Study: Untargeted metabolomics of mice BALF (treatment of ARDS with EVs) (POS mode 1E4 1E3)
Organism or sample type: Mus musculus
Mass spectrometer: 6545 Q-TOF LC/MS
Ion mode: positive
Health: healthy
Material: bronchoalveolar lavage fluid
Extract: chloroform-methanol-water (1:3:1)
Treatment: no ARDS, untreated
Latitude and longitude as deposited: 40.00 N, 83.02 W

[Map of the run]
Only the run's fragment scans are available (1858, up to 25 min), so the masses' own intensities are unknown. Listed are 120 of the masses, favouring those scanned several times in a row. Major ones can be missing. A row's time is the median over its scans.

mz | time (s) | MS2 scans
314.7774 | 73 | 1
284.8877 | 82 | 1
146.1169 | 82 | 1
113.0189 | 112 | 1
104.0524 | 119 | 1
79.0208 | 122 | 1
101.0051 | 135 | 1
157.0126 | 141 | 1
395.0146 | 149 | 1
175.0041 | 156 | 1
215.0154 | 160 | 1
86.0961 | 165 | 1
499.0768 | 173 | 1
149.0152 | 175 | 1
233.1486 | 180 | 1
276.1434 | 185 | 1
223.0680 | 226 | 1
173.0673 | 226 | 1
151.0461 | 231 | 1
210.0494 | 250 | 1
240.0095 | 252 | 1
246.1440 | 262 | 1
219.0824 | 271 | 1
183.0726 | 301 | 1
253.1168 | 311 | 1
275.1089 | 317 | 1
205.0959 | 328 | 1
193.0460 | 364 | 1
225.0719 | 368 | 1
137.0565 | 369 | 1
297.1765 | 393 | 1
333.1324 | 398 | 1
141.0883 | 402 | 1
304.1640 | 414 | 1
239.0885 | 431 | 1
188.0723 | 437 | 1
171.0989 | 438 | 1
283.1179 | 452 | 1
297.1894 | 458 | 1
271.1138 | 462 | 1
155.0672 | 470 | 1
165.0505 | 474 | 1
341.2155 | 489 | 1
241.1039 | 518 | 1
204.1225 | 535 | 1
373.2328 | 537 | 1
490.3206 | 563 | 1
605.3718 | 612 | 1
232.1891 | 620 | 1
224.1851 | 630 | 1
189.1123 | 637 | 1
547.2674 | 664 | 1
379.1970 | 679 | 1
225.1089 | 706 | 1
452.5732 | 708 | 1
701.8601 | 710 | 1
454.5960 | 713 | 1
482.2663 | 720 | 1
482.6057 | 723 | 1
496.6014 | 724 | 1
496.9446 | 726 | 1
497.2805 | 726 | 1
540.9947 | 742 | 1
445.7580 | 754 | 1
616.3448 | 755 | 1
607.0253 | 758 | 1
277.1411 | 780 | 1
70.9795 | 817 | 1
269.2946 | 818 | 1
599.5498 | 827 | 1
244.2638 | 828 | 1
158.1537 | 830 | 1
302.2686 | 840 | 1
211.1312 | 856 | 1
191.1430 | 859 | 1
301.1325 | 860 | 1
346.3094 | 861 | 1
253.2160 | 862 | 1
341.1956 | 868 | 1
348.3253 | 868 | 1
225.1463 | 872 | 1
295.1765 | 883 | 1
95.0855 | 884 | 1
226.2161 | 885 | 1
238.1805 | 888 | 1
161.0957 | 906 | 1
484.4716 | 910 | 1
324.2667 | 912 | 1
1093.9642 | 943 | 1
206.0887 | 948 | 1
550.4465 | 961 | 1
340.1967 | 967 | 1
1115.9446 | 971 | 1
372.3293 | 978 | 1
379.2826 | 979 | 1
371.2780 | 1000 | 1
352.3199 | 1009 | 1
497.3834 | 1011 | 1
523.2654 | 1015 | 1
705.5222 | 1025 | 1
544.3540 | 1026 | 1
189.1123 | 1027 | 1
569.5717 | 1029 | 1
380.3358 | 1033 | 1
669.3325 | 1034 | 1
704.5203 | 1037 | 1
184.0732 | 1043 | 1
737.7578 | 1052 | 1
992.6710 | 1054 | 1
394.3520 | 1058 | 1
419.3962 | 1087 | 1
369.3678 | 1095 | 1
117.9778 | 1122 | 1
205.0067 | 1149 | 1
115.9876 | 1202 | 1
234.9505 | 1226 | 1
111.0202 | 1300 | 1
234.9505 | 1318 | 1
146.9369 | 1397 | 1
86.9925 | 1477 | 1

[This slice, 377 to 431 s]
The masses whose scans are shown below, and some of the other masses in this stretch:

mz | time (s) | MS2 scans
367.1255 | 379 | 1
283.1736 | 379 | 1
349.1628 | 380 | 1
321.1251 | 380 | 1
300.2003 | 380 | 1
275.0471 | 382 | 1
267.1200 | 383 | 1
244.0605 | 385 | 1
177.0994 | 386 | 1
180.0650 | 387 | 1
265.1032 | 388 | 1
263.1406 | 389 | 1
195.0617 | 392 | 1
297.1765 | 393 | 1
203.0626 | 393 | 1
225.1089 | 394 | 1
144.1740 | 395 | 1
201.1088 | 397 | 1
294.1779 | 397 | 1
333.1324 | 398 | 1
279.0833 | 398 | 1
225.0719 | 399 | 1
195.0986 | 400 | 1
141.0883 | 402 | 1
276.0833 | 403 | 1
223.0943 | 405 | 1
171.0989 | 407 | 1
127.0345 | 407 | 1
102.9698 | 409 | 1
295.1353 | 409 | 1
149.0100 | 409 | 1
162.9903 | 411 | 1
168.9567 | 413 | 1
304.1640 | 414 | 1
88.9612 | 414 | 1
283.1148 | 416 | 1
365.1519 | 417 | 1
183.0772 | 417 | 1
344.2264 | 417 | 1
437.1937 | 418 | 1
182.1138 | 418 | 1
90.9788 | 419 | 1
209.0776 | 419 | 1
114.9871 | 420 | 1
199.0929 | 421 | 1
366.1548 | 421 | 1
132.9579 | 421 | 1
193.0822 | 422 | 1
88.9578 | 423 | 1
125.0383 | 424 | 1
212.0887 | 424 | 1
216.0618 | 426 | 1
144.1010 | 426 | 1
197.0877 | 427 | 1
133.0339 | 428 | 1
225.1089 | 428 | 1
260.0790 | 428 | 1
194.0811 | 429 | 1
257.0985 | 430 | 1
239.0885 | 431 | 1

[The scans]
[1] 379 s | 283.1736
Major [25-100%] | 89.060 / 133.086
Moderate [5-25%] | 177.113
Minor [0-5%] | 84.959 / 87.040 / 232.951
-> Neutral formula C12H26O7 ([M+H]+); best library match Hexaethylene glycol, SMILES OCCOCCOCCOCCOCCOCCO. No standard was run, so an isomer is possible.
Peak formulas, by exact mass: 89.060 C4H9O2+ (loss of C8H18O5); 133.086 C6H13O3+ (loss of C6H14O4); 177.113 C8H17O4+ (loss of C4H10O3)

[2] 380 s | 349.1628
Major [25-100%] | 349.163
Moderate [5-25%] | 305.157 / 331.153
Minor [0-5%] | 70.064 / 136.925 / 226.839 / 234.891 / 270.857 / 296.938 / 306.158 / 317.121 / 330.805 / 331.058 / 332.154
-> Precursor loses H2O to 331.153. No formula scored well. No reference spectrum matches.

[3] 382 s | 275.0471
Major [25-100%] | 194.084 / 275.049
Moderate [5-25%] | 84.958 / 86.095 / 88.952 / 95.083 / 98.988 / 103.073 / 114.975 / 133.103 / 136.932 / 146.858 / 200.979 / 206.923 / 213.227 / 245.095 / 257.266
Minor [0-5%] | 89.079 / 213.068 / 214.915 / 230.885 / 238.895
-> [M+H]+ of C13H10N2O3S; best candidate, uncertain: Ensulizole, O=S(=O)(O)c1ccc2nc(-c3ccccc3)[nH]c2c1.

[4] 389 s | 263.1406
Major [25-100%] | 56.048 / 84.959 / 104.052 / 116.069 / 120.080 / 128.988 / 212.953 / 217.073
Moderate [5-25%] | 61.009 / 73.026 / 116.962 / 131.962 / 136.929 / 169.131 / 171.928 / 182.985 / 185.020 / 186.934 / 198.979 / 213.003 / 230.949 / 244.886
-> [M+H]+ of C11H22N2O3S; a weak lead is Met-Leu, CSCCC(N)C(=O)NC(CC(C)C)C(=O)O or something close to it.

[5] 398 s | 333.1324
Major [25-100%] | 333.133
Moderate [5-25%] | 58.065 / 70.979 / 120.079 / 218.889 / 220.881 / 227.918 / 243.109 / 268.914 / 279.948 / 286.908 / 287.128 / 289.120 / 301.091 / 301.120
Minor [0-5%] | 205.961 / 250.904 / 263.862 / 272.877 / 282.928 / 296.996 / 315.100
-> Precursor loses CH2O2 to 287.128. No formula scored well. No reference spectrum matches.

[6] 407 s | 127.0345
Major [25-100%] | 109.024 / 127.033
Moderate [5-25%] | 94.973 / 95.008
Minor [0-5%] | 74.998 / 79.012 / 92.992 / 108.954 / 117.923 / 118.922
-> Precursor loses H2O to 109.024, CH4O to 95.008. No formula scored well. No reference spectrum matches.

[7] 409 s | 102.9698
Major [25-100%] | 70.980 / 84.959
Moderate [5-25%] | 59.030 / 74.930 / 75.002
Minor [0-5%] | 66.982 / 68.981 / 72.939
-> Reads as inorganic or metal-containing ion.

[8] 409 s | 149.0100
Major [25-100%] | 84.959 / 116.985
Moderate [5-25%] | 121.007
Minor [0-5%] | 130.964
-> Reads as inorganic or metal-containing ion.

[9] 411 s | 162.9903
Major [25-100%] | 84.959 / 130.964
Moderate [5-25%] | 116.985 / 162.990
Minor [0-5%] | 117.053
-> Reads as inorganic or metal-containing ion.

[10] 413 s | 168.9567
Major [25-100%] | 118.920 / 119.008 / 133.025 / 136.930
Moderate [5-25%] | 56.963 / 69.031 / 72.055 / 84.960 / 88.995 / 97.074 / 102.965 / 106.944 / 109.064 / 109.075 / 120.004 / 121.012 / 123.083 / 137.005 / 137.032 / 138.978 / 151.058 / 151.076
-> Reads as inorganic or metal-containing ion.

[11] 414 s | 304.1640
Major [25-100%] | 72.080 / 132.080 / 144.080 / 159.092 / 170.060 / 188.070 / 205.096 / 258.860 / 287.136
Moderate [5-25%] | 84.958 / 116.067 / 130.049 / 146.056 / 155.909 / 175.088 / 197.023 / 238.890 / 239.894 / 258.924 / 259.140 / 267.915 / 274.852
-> C16H22N3O3+; most likely C16H21N3O3 as [M+H]+. No structure assigned.
Chance of each structure for C16H21N3O3 [M+H]+: 2-(2-aminopentanoylamino)-3-(1H-indol-3-yl)propanoic acid, CCCC(N)C(=O)NC(Cc1c[nH]c2ccccc12)C(=O)O: 0.20; Val-trp, CC(C)C(N)C(=O)NC(Cc1c[nH]c2ccccc12)C(=O)O: 0.16; tryptophylvaline, CC(C)C(NC(=O)C(N)Cc1c[nH]c2ccccc12)C(=O)O: 0.12; CCCC(NC(=O)C(N)Cc1c[nH]c2ccccc12)C(=O)O (in silico): 0.03; something else: 0.49
Peak formulas, by exact mass: 72.080 C4H10N+; 130.049 C5H8NO3+ (loss of C11H14N2); 132.080 C9H10N+ (loss of C7H12N2O3); 144.080 C10H10N+ (loss of C6H12N2O3); 146.056 C4H8N3O3+ (loss of C12H14); 159.092 C10H11N2+ (loss of C6H11NO3); 170.060 C11H8NO+ (loss of C5H14N2O2); 188.070 C11H10NO2+ (loss of C5H12N2O); 205.096 C11H13N2O2+ (loss of C5H9NO); 287.136 C16H19N2O3+ (loss of NH3)

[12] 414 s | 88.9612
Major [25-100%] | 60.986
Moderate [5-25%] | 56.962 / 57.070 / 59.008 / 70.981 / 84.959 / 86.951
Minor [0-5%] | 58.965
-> Reads as inorganic or metal-containing ion.

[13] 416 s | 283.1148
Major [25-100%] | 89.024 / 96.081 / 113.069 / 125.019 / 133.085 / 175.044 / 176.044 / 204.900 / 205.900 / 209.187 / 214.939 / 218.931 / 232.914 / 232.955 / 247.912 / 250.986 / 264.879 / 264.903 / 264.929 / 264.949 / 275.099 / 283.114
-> No formula scored well. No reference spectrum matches.

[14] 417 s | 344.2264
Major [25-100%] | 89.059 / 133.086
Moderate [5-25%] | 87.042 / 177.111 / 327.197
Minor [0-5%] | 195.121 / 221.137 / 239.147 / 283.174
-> [M+NH4]+ of C14H30O8: heptaethylene glycol, OCCOCCOCCOCCOCCOCCOCCO.
Chance of each structure for C14H30O8 [M+NH4]+: heptaethylene glycol, OCCOCCOCCOCCOCCOCCOCCO: 0.94; something else: 0.06
Peak formulas, by exact mass: 89.059 C4H9O2+; 133.086 C6H13O3+; 177.111 C8H17O4+; 195.121 C8H19O5+ (loss of C6H15NO3)

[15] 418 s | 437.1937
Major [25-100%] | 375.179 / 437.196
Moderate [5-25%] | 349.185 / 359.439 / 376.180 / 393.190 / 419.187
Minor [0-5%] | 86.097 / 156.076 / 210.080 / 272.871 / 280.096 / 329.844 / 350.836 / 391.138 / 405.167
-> Ion formula probably C27H25N4O2+. This scan alone may not settle the call.

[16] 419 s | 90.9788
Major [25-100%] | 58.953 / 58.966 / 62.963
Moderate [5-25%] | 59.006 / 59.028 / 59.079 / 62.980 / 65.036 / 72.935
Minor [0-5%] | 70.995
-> Reads as salt cluster ion.

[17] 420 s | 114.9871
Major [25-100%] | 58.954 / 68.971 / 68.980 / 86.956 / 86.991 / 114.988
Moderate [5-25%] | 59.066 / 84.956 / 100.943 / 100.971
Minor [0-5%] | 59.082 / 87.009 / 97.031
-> Reads as inorganic or metal-containing ion. This scan alone may not settle the call.

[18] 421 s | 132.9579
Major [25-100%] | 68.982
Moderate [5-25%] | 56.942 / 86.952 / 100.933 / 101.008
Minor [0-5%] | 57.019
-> Reads as inorganic or metal-containing ion.

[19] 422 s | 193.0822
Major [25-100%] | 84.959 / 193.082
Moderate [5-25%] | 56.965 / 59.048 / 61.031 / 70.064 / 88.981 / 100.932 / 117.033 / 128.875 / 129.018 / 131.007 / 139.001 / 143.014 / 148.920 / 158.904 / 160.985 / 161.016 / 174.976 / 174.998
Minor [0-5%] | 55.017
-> No formula scored well. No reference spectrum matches.

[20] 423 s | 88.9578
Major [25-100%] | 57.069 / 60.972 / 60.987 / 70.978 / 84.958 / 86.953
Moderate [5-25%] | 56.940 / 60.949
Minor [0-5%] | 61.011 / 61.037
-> Reads as inorganic or metal-containing ion.

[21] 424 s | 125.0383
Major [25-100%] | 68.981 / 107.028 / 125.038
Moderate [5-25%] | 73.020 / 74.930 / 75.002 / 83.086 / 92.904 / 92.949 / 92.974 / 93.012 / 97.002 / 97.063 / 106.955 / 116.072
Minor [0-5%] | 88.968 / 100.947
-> Likely aluminium adduct ion: AlC2H10O4+.

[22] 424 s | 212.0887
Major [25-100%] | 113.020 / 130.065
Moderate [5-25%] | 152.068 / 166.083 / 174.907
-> Ion formula probably C8H15NNaO4+. Another ion of the same compound would help confirm this.
Peak formulas, by exact mass: 113.020 C3H6NaO3+ (loss of C5H9NO); 152.068 C6H11NNaO2+ (loss of C2H4O2); 166.083 C7H13NNaO2+ (loss of CH2O2)

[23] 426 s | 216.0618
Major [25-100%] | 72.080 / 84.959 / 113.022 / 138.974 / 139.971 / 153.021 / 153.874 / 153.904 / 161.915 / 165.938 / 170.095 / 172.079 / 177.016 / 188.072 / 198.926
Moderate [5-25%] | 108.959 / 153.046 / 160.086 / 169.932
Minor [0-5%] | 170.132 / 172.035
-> Composition C10H11NNaO3+; not identified further. Another ion of the same compound would help confirm this. Much of the strong signal is not assigned to this ion.

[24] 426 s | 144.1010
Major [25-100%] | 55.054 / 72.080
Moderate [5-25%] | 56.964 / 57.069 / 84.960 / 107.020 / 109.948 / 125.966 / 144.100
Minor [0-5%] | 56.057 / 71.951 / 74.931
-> Composition C7H14NO2+; not identified further.
Peak formulas, by exact mass: 55.054 C4H7+ (loss of C3H7NO2); 57.069 C4H9+ (loss of C3H5NO2); 72.080 C4H10N+ (loss of C3H4O2); 144.100 precursor

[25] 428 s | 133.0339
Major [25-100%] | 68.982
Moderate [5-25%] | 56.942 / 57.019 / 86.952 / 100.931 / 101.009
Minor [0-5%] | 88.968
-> Likely magnesium adduct ion: MgC3H9O4+.

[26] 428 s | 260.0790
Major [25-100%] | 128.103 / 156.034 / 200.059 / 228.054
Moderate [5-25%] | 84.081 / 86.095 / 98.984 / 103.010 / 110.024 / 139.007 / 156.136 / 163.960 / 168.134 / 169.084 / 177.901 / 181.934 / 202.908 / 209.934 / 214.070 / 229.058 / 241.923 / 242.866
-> Ion formula probably C7H18NO7S+.

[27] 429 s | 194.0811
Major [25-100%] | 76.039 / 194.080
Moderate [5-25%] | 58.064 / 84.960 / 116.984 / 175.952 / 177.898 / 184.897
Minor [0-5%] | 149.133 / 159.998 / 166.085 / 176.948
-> C10H12NO3+; most likely C10H11NO3 as [M+H]+. No structure assigned.
Chance of each structure for C10H11NO3 [M+H]+: Phenylacetylglycine, O=C(O)CNC(=O)Cc1ccccc1: 0.23; something else: 0.77
Peak formulas, by exact mass: 58.064 C3H8N+ (loss of C7H4O3); 76.039 C2H6NO2+ (loss of C8H6O); 194.080 precursor

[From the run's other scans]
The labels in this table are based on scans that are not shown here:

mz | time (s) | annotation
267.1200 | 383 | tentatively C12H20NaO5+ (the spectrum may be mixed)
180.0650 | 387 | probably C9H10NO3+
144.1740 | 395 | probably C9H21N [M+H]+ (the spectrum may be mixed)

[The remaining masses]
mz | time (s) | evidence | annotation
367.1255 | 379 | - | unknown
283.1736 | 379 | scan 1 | putatively Hexaethylene glycol, C12H26O7 [M+H]+, usually a lab contaminant
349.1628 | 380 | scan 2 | unknown
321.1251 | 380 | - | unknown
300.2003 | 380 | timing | probably [M+NH4]+ of the molecule that gives 283.1736 (putatively Hexaethylene glycol), usually a lab contaminant
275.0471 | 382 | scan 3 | tentatively Ensulizole, C13H10N2O3S [M+H]+, usually a lab contaminant
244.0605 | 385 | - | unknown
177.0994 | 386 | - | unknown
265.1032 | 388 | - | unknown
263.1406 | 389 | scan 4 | tentatively Met-Leu or an isomer, C11H22N2O3S [M+H]+
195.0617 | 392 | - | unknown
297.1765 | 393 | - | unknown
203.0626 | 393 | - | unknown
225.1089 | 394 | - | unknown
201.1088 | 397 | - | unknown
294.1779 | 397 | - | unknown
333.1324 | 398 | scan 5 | unknown
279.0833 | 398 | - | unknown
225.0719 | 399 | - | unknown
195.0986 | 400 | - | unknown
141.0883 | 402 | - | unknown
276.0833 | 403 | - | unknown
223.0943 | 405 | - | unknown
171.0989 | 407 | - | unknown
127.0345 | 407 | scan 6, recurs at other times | unknown (perhaps background, or a peak's tail)
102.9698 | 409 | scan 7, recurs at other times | probably an inorganic or metal-containing ion (perhaps background, or a peak's tail)
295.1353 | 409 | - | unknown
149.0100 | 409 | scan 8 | probably an inorganic or metal-containing ion
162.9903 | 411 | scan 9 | probably an inorganic or metal-containing ion
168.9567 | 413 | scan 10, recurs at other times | probably an inorganic or metal-containing ion (perhaps background, or a peak's tail)
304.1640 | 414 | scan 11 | probably C16H21N3O3 [M+H]+
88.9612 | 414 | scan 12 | probably an inorganic or metal-containing ion
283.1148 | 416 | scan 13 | unknown
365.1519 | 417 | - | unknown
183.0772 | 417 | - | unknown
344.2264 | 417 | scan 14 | heptaethylene glycol, C14H30O8 [M+NH4]+, usually a lab contaminant
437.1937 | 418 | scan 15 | tentatively C27H25N4O2+
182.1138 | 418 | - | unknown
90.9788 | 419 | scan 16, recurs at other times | probably a salt cluster ion (perhaps background, or a peak's tail)
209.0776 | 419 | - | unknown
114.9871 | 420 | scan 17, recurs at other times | probably an inorganic or metal-containing ion (perhaps background, or a peak's tail)
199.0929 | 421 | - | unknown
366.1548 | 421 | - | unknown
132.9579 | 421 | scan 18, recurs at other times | probably an inorganic or metal-containing ion (perhaps background, or a peak's tail)
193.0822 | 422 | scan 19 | unknown
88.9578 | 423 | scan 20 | probably an inorganic or metal-containing ion
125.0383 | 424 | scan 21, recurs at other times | probably an aluminium adduct ion (perhaps background, or a peak's tail)
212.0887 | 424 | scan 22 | tentatively C8H15NNaO4+
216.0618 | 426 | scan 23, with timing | probably [M+Na]+ of the molecule that gives 194.0811 (C10H11NO3)
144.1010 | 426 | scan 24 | C7H14NO2+
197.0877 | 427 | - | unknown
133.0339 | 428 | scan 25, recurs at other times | probably a magnesium adduct ion (perhaps background, or a peak's tail)
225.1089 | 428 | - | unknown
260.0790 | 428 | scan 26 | tentatively C7H18NO7S+
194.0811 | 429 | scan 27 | probably C10H11NO3 [M+H]+
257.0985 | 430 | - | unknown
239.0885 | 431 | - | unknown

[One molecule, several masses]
- At 379 s, 2 masses probably come from one molecule, putatively Hexaethylene glycol (C12H26O7), usually a lab contaminant: 283.1736 [M+H]+ and 300.2003 [M+NH4]+.
- At 429 s, 2 masses probably come from one molecule, C10H11NO3: 194.0811 [M+H]+ and 216.0618 [M+Na]+.